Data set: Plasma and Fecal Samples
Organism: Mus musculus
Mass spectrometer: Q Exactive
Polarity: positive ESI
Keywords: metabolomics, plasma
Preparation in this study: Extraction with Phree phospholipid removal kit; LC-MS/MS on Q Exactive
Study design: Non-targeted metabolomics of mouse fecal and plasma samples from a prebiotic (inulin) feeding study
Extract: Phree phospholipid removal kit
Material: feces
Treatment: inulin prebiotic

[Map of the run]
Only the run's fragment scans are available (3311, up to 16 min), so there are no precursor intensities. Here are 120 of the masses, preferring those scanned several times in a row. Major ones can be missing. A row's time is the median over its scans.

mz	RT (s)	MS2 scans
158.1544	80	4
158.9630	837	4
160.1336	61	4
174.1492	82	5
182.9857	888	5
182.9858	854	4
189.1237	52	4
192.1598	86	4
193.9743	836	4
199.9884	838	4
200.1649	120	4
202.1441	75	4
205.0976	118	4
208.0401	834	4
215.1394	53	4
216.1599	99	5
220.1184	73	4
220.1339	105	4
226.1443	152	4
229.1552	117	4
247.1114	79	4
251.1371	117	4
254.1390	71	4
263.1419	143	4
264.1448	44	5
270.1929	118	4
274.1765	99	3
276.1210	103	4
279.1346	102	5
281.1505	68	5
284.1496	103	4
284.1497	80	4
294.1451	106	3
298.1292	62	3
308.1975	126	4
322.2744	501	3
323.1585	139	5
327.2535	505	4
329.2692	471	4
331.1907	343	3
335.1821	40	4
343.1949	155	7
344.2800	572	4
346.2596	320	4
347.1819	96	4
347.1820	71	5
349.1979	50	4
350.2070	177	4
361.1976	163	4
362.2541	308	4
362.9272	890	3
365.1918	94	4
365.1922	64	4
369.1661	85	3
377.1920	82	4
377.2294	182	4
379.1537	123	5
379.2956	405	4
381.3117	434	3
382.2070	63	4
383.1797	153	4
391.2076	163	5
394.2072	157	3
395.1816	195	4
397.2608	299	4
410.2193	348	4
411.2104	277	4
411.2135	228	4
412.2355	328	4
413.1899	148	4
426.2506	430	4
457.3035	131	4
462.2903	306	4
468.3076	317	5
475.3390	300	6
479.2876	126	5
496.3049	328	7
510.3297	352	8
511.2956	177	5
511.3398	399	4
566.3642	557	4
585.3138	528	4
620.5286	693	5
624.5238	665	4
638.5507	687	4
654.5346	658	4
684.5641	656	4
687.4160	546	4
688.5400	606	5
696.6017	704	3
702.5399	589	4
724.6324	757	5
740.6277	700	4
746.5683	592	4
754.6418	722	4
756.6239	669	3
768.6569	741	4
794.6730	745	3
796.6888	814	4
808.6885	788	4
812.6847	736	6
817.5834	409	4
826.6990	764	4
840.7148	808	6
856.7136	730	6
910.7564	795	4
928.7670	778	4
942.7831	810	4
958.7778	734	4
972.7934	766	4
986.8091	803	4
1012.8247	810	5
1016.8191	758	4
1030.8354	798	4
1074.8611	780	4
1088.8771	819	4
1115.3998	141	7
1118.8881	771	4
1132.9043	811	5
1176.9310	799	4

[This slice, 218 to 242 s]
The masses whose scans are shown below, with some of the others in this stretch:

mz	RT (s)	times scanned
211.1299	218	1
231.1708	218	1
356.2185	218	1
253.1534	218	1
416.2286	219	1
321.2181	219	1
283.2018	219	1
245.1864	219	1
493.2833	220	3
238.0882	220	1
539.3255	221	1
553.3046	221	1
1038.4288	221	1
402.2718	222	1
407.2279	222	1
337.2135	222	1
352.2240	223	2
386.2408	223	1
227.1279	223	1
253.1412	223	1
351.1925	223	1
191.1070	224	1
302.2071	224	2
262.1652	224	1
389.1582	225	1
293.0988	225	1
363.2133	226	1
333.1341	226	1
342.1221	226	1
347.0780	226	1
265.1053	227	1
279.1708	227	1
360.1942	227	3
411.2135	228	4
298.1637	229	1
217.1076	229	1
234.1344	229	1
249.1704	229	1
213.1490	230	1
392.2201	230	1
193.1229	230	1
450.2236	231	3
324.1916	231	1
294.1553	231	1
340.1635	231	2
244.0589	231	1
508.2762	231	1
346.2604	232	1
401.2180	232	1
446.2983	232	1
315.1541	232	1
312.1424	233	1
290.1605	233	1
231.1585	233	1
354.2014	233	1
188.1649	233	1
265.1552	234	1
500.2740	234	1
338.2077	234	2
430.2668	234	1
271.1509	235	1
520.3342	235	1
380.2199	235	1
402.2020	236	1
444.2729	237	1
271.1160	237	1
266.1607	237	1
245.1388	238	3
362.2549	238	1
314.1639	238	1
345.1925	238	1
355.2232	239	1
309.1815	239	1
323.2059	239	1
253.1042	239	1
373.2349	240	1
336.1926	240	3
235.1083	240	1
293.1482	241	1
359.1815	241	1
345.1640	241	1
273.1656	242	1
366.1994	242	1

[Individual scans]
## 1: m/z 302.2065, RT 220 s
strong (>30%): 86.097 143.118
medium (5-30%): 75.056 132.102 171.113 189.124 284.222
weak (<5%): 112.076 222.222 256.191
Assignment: Ion C14H28N3O4+, likely [M+H]+ of C14H27N3O4; structure open.
Peaks: 75.056 C2H7N2O+; 86.097 C5H12N+; 132.102 C6H14NO2+ loss of C8H14N2O2; 143.118 C7H15N2O+ loss of C7H13NO3; 171.113 C8H15N2O2+ loss of C6H13NO2; 189.124 C8H17N2O3+ loss of C6H11NO
Candidates for C14H27N3O4 [M+H]+, with the chance of each: Gly-Ile-Ile, CCC(C)C(NC(=O)C(NC(=O)CN)C(C)CC)C(=O)O: 0.17; Gly-Leu-Ile, CCC(C)C(NC(=O)C(CC(C)C)NC(=O)CN)C(=O)O: 0.05; Gly-Ile-Leu, CCC(C)C(NC(=O)CN)C(=O)NC(CC(C)C)C(=O)O: 0.04; not listed: 0.74

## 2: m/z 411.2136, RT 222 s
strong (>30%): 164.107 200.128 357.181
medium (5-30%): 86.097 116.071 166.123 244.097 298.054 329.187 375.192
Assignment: Ion C20H31N2O7+, likely [M+H]+ of C20H30N2O7; structure open. Class: Carboxylic acids and derivatives.
Peaks: 86.097 C5H12N+; 116.071 C5H10NO2+; 164.107 C10H14NO+; 166.123 C10H16NO+; 200.128 C10H18NO3+; 329.187 C19H25N2O3+; 357.181 C20H25N2O4+ loss of 3 H2O; 375.192 C20H27N2O5+ loss of 2 H2O

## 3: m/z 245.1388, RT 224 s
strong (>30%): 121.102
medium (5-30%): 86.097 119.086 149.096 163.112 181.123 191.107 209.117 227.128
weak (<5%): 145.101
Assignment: Ion C12H21O5+, likely [M+H]+ of C12H20O5; structure open.
Peaks: 119.086 C9H11+; 121.102 C9H13+ loss of C3H8O5; 145.101 C11H13+; 149.096 C10H13O+; 163.112 C11H15O+; 181.123 C11H17O2+ loss of CH2O2 + H2O; 191.107 C12H15O2+ loss of 3 H2O; 209.117 C12H17O3+ loss of 2 H2O; 227.128 C12H19O4+ loss of H2O

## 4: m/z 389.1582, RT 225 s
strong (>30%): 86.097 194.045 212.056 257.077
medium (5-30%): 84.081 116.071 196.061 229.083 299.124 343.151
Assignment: Ion formula probably C16H25N2O9+.
Peaks: 84.081 C5H10N+; 86.097 C5H12N+; 116.071 C5H10NO2+; 194.045 C9H8NO4+ loss of C7H17NO5; 196.061 C9H10NO4+ loss of C7H15NO5; 212.056 C9H10NO5+ loss of C7H15NO4; 229.083 C9H13N2O5+ loss of C7H12O4; 257.077 C10H13N2O6+ loss of C6H12O3; 299.124 C13H19N2O6+ loss of C3H6O3; 343.151 C15H23N2O7+ loss of CH2O2

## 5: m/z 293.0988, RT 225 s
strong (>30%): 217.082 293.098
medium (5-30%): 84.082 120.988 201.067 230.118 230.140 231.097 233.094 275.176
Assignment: By mass alone: 84.082 C5H10N+. Often a marker: 84.082 (lysine or pipecolate immonium); isomers are possible. No confident formula. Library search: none.

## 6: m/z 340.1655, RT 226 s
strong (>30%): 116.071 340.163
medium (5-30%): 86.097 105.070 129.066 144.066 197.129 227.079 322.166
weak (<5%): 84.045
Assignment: Candidate ion formulas, none certain: C19H22N3O3+ 0.65. Top candidate: [M+H]+ of C19H21N3O3. If C19H22N3O3+: assigned product ions: 197.129 C10H17N2O2+, 144.066 C6H10NO3+, 129.066 C5H9N2O2+, 116.071 C5H10NO2+, 105.070 C8H9+, 86.097 C5H12N+, 84.045 C4H6NO+. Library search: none.

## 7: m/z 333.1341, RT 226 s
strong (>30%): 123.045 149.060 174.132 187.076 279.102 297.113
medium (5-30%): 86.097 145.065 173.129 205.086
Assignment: Mass differences fit 2 H2O to 297.113, 3 H2O to 279.102, C6H10O4 to 187.076. By mass alone: 123.045 C7H7O2+, 86.097 C5H12N+. Often a marker: 86.097 (leucine or isoleucine immonium); isomers are possible. Candidate ion formulas, none certain: C10H27N2O6P2+ 0.10. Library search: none.

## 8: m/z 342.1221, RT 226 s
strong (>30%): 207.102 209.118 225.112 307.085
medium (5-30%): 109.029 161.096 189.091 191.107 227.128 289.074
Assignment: Ion formula probably C12H24NO8S+. Some main peaks are unassigned, so the spectrum may be mixed.

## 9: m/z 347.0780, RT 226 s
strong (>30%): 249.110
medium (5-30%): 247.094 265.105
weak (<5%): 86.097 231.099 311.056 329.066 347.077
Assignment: No confident formula. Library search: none.

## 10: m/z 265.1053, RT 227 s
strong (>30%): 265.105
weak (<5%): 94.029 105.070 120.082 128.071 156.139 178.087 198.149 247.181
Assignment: By mass alone: 120.082 C8H10N+, 105.070 C8H9+, 94.029 C5H4NO+. Often a marker: 120.082 (phenylalanine immonium); isomers are possible. No confident formula. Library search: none.

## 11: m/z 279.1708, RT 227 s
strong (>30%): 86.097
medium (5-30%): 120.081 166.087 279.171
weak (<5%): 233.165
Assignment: Likely H-Leu-Phe-OH, CC(C)CC(N)C(=O)NC(Cc1ccccc1)C(=O)O or a close isomer (C15H22N2O3, [M+H]+). Class: Carboxylic acids and derivatives.
Peaks: 86.097 C5H12N+ loss of C10H11NO3; 120.081 C8H10N+ loss of C7H13NO3; 166.087 C9H12NO2+ loss of C6H11NO; 279.171 C15H23N2O3+ (precursor)
Candidates for C15H22N2O3 [M+H]+, with the chance of each: H-Leu-Phe-OH, CC(C)CC(N)C(=O)NC(Cc1ccccc1)C(=O)O: 0.28; H-Ile-Phe, CCC(C)C(N)C(=O)NC(Cc1ccccc1)C(=O)O: 0.06; not listed: 0.66

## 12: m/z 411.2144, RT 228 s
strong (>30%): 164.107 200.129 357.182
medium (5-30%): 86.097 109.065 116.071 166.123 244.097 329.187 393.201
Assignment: Ion C20H31N2O7+, likely [M+H]+ of C20H30N2O7; structure open. Class: Carboxylic acids and derivatives.
Peaks: 86.097 C5H12N+; 109.065 C7H9O+; 116.071 C5H10NO2+; 164.107 C10H14NO+; 166.123 C10H16NO+; 200.129 C10H18NO3+; 329.187 C19H25N2O3+; 357.182 C20H25N2O4+ loss of 3 H2O

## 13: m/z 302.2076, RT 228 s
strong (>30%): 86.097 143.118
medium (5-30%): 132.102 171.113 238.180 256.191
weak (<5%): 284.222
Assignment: Ion C14H28N3O4+, likely [M+H]+ of C14H27N3O4; structure open.
Peaks: 86.097 C5H12N+; 132.102 C6H14NO2+ loss of C8H14N2O2; 143.118 C7H15N2O+ loss of C7H13NO3; 171.113 C8H15N2O2+ loss of C6H13NO2
Candidates for C14H27N3O4 [M+H]+, with the chance of each: Gly-Ile-Ile, CCC(C)C(NC(=O)C(NC(=O)CN)C(C)CC)C(=O)O: 0.17; Gly-Leu-Ile, CCC(C)C(NC(=O)C(CC(C)C)NC(=O)CN)C(=O)O: 0.05; Gly-Ile-Leu, CCC(C)C(NC(=O)CN)C(=O)NC(CC(C)C)C(=O)O: 0.04; not listed: 0.74

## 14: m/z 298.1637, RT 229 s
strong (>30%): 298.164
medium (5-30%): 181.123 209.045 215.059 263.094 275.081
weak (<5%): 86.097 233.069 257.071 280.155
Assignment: By mass alone: 86.097 C5H12N+. Often a marker: 86.097 (leucine or isoleucine immonium); isomers are possible. No confident formula. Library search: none.

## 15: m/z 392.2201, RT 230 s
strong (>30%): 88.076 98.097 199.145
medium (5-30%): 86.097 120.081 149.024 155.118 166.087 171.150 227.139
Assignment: Ion formula probably C20H30N3O5+.
Peaks: 86.097 C5H12N+; 88.076 C4H10NO+; 98.097 C6H12N+; 120.081 C8H10N+; 149.024 C8H5O3+; 155.118 C8H15N2O+; 166.087 C9H12NO2+; 171.150 C9H19N2O+; 199.145 C10H19N2O2+ loss of C10H11NO3; 227.139 C11H19N2O3+ loss of C9H11NO2

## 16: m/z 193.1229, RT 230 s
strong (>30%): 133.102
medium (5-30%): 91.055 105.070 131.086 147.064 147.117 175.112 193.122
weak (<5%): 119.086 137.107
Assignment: Ion formula C12H17O2+; adduct and structure open.
Peaks: 91.055 C7H7+ loss of C5H10O2; 105.070 C8H9+ loss of C4H8O2; 131.086 C10H11+ loss of C2H6O2; 133.102 C10H13+ loss of C2H4O2; 147.117 C11H15+ loss of CH2O2; 175.112 C12H15O+ loss of H2O; 193.122 C12H17O2+ (precursor)

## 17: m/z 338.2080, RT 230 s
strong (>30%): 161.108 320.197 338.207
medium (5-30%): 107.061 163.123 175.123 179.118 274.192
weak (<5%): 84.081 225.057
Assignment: Ion C17H28N3O4+, likely [M+H]+ of C17H27N3O4; structure open. Class: Carboxylic acids and derivatives.
Peaks: 107.061 C6H7N2+; 161.108 C10H13N2+ loss of C7H15NO4; 163.123 C10H15N2+ loss of C7H13NO4; 175.123 C11H15N2+ loss of C6H13NO4; 179.118 C10H15N2O+ loss of C7H13NO3; 274.192 C16H24N3O+ loss of CH2O2 + H2O; 320.197 C17H26N3O3+ loss of H2O; 338.207 C17H28N3O4+ (precursor)

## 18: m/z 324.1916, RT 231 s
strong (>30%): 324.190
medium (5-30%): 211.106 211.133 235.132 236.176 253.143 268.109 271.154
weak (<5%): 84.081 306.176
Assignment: By mass alone: 84.081 C5H10N+. Often a marker: 84.081 (lysine or pipecolate immonium); isomers are possible. No confident formula. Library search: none.

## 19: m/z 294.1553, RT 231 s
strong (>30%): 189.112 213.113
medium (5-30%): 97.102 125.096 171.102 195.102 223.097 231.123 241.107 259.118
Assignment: Ion C12H24NO7+, likely [M+NH4]+ of C12H20O7; structure open.
Peaks: 97.102 C7H13+ loss of C5H11NO7; 125.096 C8H13O+ loss of C4H11NO6; 171.102 C9H15O3+ loss of C3H9NO4; 189.112 C9H17O4+ loss of C3H7NO3; 195.102 C11H15O3+; 213.113 C11H17O4+; 223.097 C12H15O4+; 231.123 C11H19O5+ loss of CH5NO2; 241.107 C12H17O5+ loss of 2 H2O + NH3; 259.118 C12H19O6+ loss of H2O + NH3
Candidates for C12H20O7 [M+NH4]+, with the chance of each: 9-(2,3-dihydroxypropanoyloxy)-9-oxononanoic acid, O=C(O)CCCCCCCC(=O)OC(=O)C(O)CO: 0.12; O=C(O)CCCCCCCC(=O)OC(CO)C(=O)O (in silico): 0.08; O=C(O)CCCCCCCC(=O)OCC(O)C(=O)O (in silico): 0.08; not listed: 0.72

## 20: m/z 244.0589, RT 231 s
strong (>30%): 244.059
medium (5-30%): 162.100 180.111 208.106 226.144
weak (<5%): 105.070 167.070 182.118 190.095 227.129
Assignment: Ion formula probably C11H11NNaO4+. Another ion of the same compound would help confirm this.

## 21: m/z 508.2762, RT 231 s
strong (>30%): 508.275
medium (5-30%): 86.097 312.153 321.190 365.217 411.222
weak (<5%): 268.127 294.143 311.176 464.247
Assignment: By mass alone: 86.097 C5H12N+. Often a marker: 86.097 (leucine or isoleucine immonium); isomers are possible. No confident formula. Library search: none.

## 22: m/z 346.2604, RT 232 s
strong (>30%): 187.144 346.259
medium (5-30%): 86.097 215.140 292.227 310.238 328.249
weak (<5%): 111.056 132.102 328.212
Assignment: Ion C18H36NO5+, likely [M+H]+ of C18H35NO5; structure open.
Peaks: 86.097 C5H12N+; 132.102 C6H14NO2+; 292.227 C18H30NO2+ loss of 3 H2O; 310.238 C18H32NO3+ loss of 2 H2O; 328.249 C18H34NO4+ loss of H2O; 346.259 C18H36NO5+ (precursor)
Candidates for C18H35NO5 [M+H]+, with the chance of each: CC1NC(CCC(O)CCCCCCC(O)CC(=O)O)CCC1O: 0.23; CC1CNC(C)C(O)C(C)(O)COC(=O)C(C)CCCC(C)(O)C1: 0.05; not listed: 0.72

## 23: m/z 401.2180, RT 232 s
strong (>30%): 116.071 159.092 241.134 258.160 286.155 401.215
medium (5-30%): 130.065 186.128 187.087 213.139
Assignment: By mass alone: 159.092 C10H11N2+, 130.065 C9H8N+, 116.071 C5H10NO2+. Often a marker: 159.092 (tryptophan immonium), 130.065 (indole methylene); isomers are possible. Candidate ion formulas, none certain: C21H29N4O4+ 0.25. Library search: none.

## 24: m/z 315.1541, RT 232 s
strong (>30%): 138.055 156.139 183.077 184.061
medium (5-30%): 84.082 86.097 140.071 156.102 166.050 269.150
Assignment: Ion C14H23N2O6+, likely [M+H]+ of C14H22N2O6; structure open. Class: Carboxylic acids and derivatives.
Peaks: 84.082 C5H10N+; 86.097 C5H12N+; 138.055 C7H8NO2+ loss of C7H15NO4; 140.071 C7H10NO2+ loss of C7H13NO4; 156.102 C8H14NO2+ loss of C6H9NO4; 156.139 C9H18NO+ loss of C5H5NO5; 166.050 C8H8NO3+ loss of C6H15NO3; 183.077 C8H11N2O3+ loss of C6H12O3; 184.061 C8H10NO4+ loss of C6H13NO2; 269.150 C13H21N2O4+ loss of CH2O2

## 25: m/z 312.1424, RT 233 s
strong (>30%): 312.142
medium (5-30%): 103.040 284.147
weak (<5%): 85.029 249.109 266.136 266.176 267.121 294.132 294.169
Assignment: Ion formula probably C13H23NNaO6+. Another ion of the same compound would help confirm this.
Peaks: 85.029 C4H5O2+; 103.040 C4H7O3+; 249.109 C12H18NaO4+ loss of CH5NO2; 266.136 C12H21NNaO4+ loss of CH2O2; 267.121 C12H20NaO5+ loss of CH3NO; 284.147 C12H23NNaO5+ loss of CO; 294.132 C13H21NNaO5+ loss of H2O; 312.142 C13H23NNaO6+ (precursor)

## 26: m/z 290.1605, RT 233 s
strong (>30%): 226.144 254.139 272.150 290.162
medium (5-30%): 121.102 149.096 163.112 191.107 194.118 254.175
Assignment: Level 4: C13H23NO6 | [M+H]+.
Peaks: 121.102 C9H13+ loss of C4H11NO6; 149.096 C10H13O+; 163.112 C11H15O+; 191.107 C12H15O2+; 194.118 C11H16NO2+; 226.144 C12H20NO3+ loss of CH2O2 + H2O; 254.139 C13H20NO4+ loss of 2 H2O; 272.150 C13H22NO5+ loss of H2O; 290.162 C13H24NO6+ (precursor)

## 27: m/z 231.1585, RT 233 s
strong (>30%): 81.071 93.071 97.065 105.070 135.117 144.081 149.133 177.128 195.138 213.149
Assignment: Mass differences fit H2O to 213.149, 2 H2O to 195.138, 3 H2O to 177.128. By mass alone: 97.065 C6H9O+, 81.071 C6H9+. No confident formula. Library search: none.

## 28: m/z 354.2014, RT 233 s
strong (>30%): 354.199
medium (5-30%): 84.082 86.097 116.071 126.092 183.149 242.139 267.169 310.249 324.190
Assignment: By mass alone: 126.092 C7H12NO+, 116.071 C5H10NO2+, 86.097 C5H12N+, 84.082 C5H10N+. Often a marker: 86.097 (leucine or isoleucine immonium), 84.082 (lysine or pipecolate immonium); isomers are possible. No confident formula. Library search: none.

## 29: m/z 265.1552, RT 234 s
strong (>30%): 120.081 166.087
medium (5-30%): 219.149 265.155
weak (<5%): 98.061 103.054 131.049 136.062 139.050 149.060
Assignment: Tentatively 2-(5-aminopentanoylamino)-3-phenylpropanoic acid, NCCCCC(=O)NC(Cc1ccccc1)C(=O)O or a related isomer (C14H20N2O3, [M+H]+). Class: Carboxylic acids and derivatives.
Peaks: 120.081 C8H10N+ loss of C6H11NO3; 166.087 C9H12NO2+ loss of C5H9NO; 219.149 C13H19N2O+ loss of CH2O2; 265.155 C14H21N2O3+ (precursor)
Candidates for C14H20N2O3 [M+H]+, with the chance of each: 2-(5-aminopentanoylamino)-3-phenylpropanoic acid, NCCCCC(=O)NC(Cc1ccccc1)C(=O)O: 0.16; 2-(4-aminopentanoylamino)-3-phenylpropanoic acid, CC(N)CCC(=O)NC(Cc1ccccc1)C(=O)O: 0.11; 2-[(4-amino-2-methylbutanoyl)amino]-3-phenylpropanoic acid, CC(CCN)C(=O)NC(Cc1ccccc1)C(=O)O: 0.04; not listed: 0.69

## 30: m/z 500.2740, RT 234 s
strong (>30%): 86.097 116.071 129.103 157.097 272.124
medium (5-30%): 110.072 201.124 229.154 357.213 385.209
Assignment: Ion C22H38N5O8+, likely [M+H]+ of C22H37N5O8; structure open.
Peaks: 86.097 C5H12N+; 110.072 C5H8N3+; 116.071 C5H10NO2+; 129.103 C6H13N2O+; 157.097 C7H13N2O2+; 201.124 C9H17N2O3+; 229.154 C11H21N2O3+; 272.124 C11H18N3O5+; 357.213 C16H29N4O5+ loss of C6H9NO3; 385.209 C17H29N4O6+ loss of C5H9NO2

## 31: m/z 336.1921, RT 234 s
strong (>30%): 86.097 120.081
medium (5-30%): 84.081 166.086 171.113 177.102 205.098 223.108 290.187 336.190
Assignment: Tentatively Ile-Gly-Phe, CCC(C)C(N)C(=O)NCC(=O)NC(Cc1ccccc1)C(=O)O or a related isomer (C17H25N3O4, [M+H]+). Class: Polypeptides.
Peaks: 84.081 C5H10N+; 86.097 C5H12N+; 120.081 C8H10N+; 166.086 C9H12NO2+ loss of C8H14N2O2; 171.113 C8H15N2O2+ loss of C9H11NO2; 177.102 C10H13N2O+ loss of C7H13NO3; 205.098 C11H13N2O2+ loss of C6H13NO2; 223.108 C11H15N2O3+ loss of C6H11NO; 290.187 C16H24N3O2+ loss of CH2O2; 336.190 C17H26N3O4+ (precursor)

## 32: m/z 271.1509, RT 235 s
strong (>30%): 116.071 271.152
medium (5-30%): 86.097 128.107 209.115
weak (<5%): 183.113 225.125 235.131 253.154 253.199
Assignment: No confident formula. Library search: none.

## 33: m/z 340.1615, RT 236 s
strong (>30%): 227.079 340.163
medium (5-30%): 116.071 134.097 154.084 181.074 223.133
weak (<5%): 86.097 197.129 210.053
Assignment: By mass alone: 134.097 C9H12N+, 116.071 C5H10NO2+, 86.097 C5H12N+. No confident formula. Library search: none.

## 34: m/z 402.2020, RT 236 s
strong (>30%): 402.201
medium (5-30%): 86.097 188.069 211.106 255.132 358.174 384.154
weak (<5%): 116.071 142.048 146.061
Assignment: Tentatively Ile-Thr-Phe, CCC(C)C(N)C(=O)NC(C(=O)NC(Cc1ccccc1)C(=O)O)C(C)O or a related isomer (C19H29N3O5, [M+Na]+). Class: Polypeptides.
Peaks: 86.097 C5H12N+; 116.071 C5H10NO2+; 142.048 C4H9NNaO3+; 146.061 C9H8NO+; 188.069 C9H11NNaO2+; 211.106 C8H16N2NaO3+ loss of C11H13NO2; 255.132 C10H20N2NaO4+ loss of C9H9NO; 358.174 C17H25N3NaO4+ loss of C2H4O; 402.201 C19H29N3NaO5+ (precursor)

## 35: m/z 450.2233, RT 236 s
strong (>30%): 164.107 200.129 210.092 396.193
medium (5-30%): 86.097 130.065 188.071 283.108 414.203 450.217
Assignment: Ion C22H32N3O7+, likely [M+H]+ of C22H31N3O7; structure open.
Peaks: 86.097 C5H12N+; 130.065 C9H8N+; 164.107 C10H14NO+; 188.071 C11H10NO2+; 200.129 C10H18NO3+; 210.092 C14H12NO+; 396.193 C22H26N3O4+ loss of 3 H2O; 414.203 C22H28N3O5+ loss of 2 H2O

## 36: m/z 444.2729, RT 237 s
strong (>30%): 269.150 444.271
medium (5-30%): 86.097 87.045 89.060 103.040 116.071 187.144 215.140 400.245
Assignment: By mass alone: 116.071 C5H10NO2+, 103.040 C4H7O3+, 89.060 C4H9O2+, 87.045 C4H7O2+, 86.097 C5H12N+. Often a marker: 86.097 (leucine or isoleucine immonium); isomers are possible. Candidate ion formulas, none certain: C21H38N3O7+ 0.18. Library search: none.

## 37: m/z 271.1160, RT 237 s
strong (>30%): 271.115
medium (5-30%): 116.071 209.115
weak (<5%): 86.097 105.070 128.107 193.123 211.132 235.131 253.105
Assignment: By mass alone: 116.071 C5H10NO2+, 105.070 C8H9+, 86.097 C5H12N+. Often a marker: 86.097 (leucine or isoleucine immonium); isomers are possible. No confident formula. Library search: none.

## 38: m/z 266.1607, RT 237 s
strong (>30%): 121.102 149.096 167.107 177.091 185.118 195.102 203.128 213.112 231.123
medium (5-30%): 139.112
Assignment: Tentatively 2,3-dihydroxyundecanedioic acid, O=C(O)CCCCCCCC(O)C(O)C(=O)O or a related isomer (C11H20O6, [M+NH4]+).
Peaks: 121.102 C9H13+; 139.112 C9H15O+; 149.096 C10H13O+; 167.107 C10H15O2+; 177.091 C11H13O2+; 185.118 C10H17O3+; 195.102 C11H15O3+; 203.128 C10H19O4+ loss of CH5NO2; 213.112 C11H17O4+ loss of 2 H2O + NH3; 231.123 C11H19O5+ loss of H2O + NH3
Candidates for C11H20O6 [M+NH4]+, with the chance of each: 2,3-dihydroxyundecanedioic acid, O=C(O)CCCCCCCC(O)C(O)C(=O)O: 0.24; not listed: 0.76

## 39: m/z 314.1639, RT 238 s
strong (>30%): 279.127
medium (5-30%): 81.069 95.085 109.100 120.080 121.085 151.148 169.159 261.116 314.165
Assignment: Mass differences fit H2O + NH3 to 279.127. By mass alone: 151.148 C11H19+. Candidate ion formulas, none certain: C12H28NO6S+ 0.16. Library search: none.

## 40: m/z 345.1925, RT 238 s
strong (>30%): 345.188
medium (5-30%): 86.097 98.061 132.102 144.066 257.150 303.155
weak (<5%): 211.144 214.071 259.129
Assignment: By mass alone: 144.066 C6H10NO3+, 98.061 C5H8NO+, 86.097 C5H12N+. Often a marker: 86.097 (leucine or isoleucine immonium); isomers are possible. No confident formula. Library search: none.

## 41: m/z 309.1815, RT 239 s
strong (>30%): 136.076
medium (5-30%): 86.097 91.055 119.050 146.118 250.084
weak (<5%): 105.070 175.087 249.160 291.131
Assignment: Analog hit: H-Tyr-Leu-OH | CC(C)CC(NC(=O)C(N)Cc1ccc(O)cc1)C(=O)O | [M+H]+ | delta +14.0157 | +CH2. So [M+H]+ of C16H24N2O4. Treat the relationship as a lead only.
Peaks: 86.097 C5H12N+; 91.055 C7H7+; 105.070 C8H9+; 119.050 C8H7O+ loss of C8H18N2O3; 136.076 C8H10NO+ loss of C8H15NO3; 146.118 C7H16NO2+ loss of C9H9NO2; 249.160 C14H21N2O2+ loss of C2H4O2

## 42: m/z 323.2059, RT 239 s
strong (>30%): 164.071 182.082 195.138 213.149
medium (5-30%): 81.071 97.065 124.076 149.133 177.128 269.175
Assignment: Mass differences fit 3 H2O to 269.175. By mass alone: 149.133 C11H17+, 124.076 C7H10NO+, 97.065 C6H9O+, 81.071 C6H9+. No confident formula. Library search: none.

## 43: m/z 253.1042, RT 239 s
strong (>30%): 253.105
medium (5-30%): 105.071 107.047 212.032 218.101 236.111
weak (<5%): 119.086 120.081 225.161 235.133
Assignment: Mass differences fit C6H10O4 to 107.047. No confident formula. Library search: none.

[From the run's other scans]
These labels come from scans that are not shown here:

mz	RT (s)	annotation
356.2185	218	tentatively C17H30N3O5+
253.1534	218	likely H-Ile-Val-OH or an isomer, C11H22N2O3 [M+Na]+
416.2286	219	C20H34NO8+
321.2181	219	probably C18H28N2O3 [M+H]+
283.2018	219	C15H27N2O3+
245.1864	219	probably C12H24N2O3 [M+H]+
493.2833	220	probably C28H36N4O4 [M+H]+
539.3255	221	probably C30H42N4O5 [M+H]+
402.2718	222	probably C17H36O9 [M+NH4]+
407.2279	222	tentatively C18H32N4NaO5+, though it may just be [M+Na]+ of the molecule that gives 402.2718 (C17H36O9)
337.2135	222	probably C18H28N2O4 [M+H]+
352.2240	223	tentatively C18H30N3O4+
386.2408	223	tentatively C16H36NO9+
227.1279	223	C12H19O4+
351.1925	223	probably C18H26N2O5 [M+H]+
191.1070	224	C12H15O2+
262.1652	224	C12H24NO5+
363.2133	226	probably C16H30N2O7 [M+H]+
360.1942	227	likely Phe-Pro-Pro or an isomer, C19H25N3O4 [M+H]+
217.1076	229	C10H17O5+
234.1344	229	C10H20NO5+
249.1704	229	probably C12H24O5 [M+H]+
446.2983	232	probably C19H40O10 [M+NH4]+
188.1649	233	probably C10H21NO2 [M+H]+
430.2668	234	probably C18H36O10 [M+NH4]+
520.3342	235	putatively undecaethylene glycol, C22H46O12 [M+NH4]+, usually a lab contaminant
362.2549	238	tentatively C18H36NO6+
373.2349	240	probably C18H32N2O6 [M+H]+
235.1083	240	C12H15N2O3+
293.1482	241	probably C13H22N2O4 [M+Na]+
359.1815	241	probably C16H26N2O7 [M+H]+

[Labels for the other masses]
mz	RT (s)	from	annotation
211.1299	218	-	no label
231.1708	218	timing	probably [M+H]+ of the molecule that gives 253.1534 (likely H-Ile-Val-OH or an isomer)
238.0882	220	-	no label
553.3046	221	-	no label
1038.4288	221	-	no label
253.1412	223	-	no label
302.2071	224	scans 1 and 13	probably C14H27N3O4 [M+H]+
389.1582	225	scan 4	tentatively C16H25N2O9+
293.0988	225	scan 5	no label
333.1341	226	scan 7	no label
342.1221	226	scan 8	tentatively C12H24NO8S+ (the spectrum may be mixed)
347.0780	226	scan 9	no label
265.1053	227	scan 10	no label
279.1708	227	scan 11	likely H-Leu-Phe-OH or an isomer, C15H22N2O3 [M+H]+
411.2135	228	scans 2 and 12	probably C20H30N2O7 [M+H]+
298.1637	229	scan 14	no label
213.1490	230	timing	probably [M+H-2H2O]+ of the molecule that gives 249.1704 (C12H24O5)
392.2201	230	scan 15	tentatively C20H30N3O5+
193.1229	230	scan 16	C12H17O2+
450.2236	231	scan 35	probably C22H31N3O7 [M+H]+
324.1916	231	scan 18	no label
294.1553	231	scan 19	probably C12H20O7 [M+NH4]+
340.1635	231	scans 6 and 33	no label
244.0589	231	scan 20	tentatively C11H11NNaO4+
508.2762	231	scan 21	no label
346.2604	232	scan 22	probably C18H35NO5 [M+H]+
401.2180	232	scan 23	no label
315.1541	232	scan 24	probably C14H22N2O6 [M+H]+
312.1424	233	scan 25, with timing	probably [M+Na]+ of the molecule that gives 290.1605 (C13H23NO6)
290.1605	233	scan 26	probably C13H23NO6 [M+H]+
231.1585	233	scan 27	no label
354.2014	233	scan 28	no label
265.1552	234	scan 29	tentatively 2-(5-aminopentanoylamino)-3-phenylpropanoic acid or an isomer, C14H20N2O3 [M+H]+
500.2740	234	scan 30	probably C22H37N5O8 [M+H]+
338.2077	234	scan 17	probably C17H27N3O4 [M+H]+
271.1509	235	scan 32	no label
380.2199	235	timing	probably [M+H]+ of the molecule that gives 402.2020 (tentatively Ile-Thr-Phe or an isomer)
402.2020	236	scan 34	tentatively Ile-Thr-Phe or an isomer, C19H29N3O5 [M+Na]+
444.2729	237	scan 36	no label
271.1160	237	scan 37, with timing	probably [M+Na]+ of the molecule that gives 266.1607 (tentatively 2,3-dihydroxyundecanedioic acid or an isomer)
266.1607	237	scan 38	tentatively 2,3-dihydroxyundecanedioic acid or an isomer, C11H20O6 [M+NH4]+
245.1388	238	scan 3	probably C12H20O5 [M+H]+
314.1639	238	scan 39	no label
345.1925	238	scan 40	no label
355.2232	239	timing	probably [M+H-H2O]+ of the molecule that gives 373.2349 (C18H32N2O6)
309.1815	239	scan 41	probably C16H24N2O4 [M+H]+
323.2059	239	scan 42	no label
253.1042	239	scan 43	no label
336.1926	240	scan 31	tentatively Ile-Gly-Phe or an isomer, C17H25N3O4 [M+H]+
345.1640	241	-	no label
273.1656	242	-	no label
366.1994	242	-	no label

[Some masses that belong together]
- At 218 s, 2 masses probably come from one molecule, likely H-Ile-Val-OH or an isomer (C11H22N2O3): 253.1534 [M+Na]+ and 231.1708 [M+H]+.
- At 229 s, 2 masses probably come from one molecule, C12H24O5: 249.1704 [M+H]+ and 213.1490 [M+H-2H2O]+.
- At 233 s, 2 masses probably come from one molecule, C13H23NO6: 290.1605 [M+H]+ and 312.1424 [M+Na]+.
- At 236 s, 2 masses probably come from one molecule, tentatively Ile-Thr-Phe or an isomer (C19H29N3O5): 402.2020 [M+Na]+ and 380.2199 [M+H]+.
- At 237 s, 2 masses probably come from one molecule, tentatively 2,3-dihydroxyundecanedioic acid or an isomer (C11H20O6): 266.1607 [M+NH4]+ and 271.1160 [M+Na]+.
- At 240 s, 2 masses probably come from one molecule, C18H32N2O6: 373.2349 [M+H]+ and 355.2232 [M+H-H2O]+.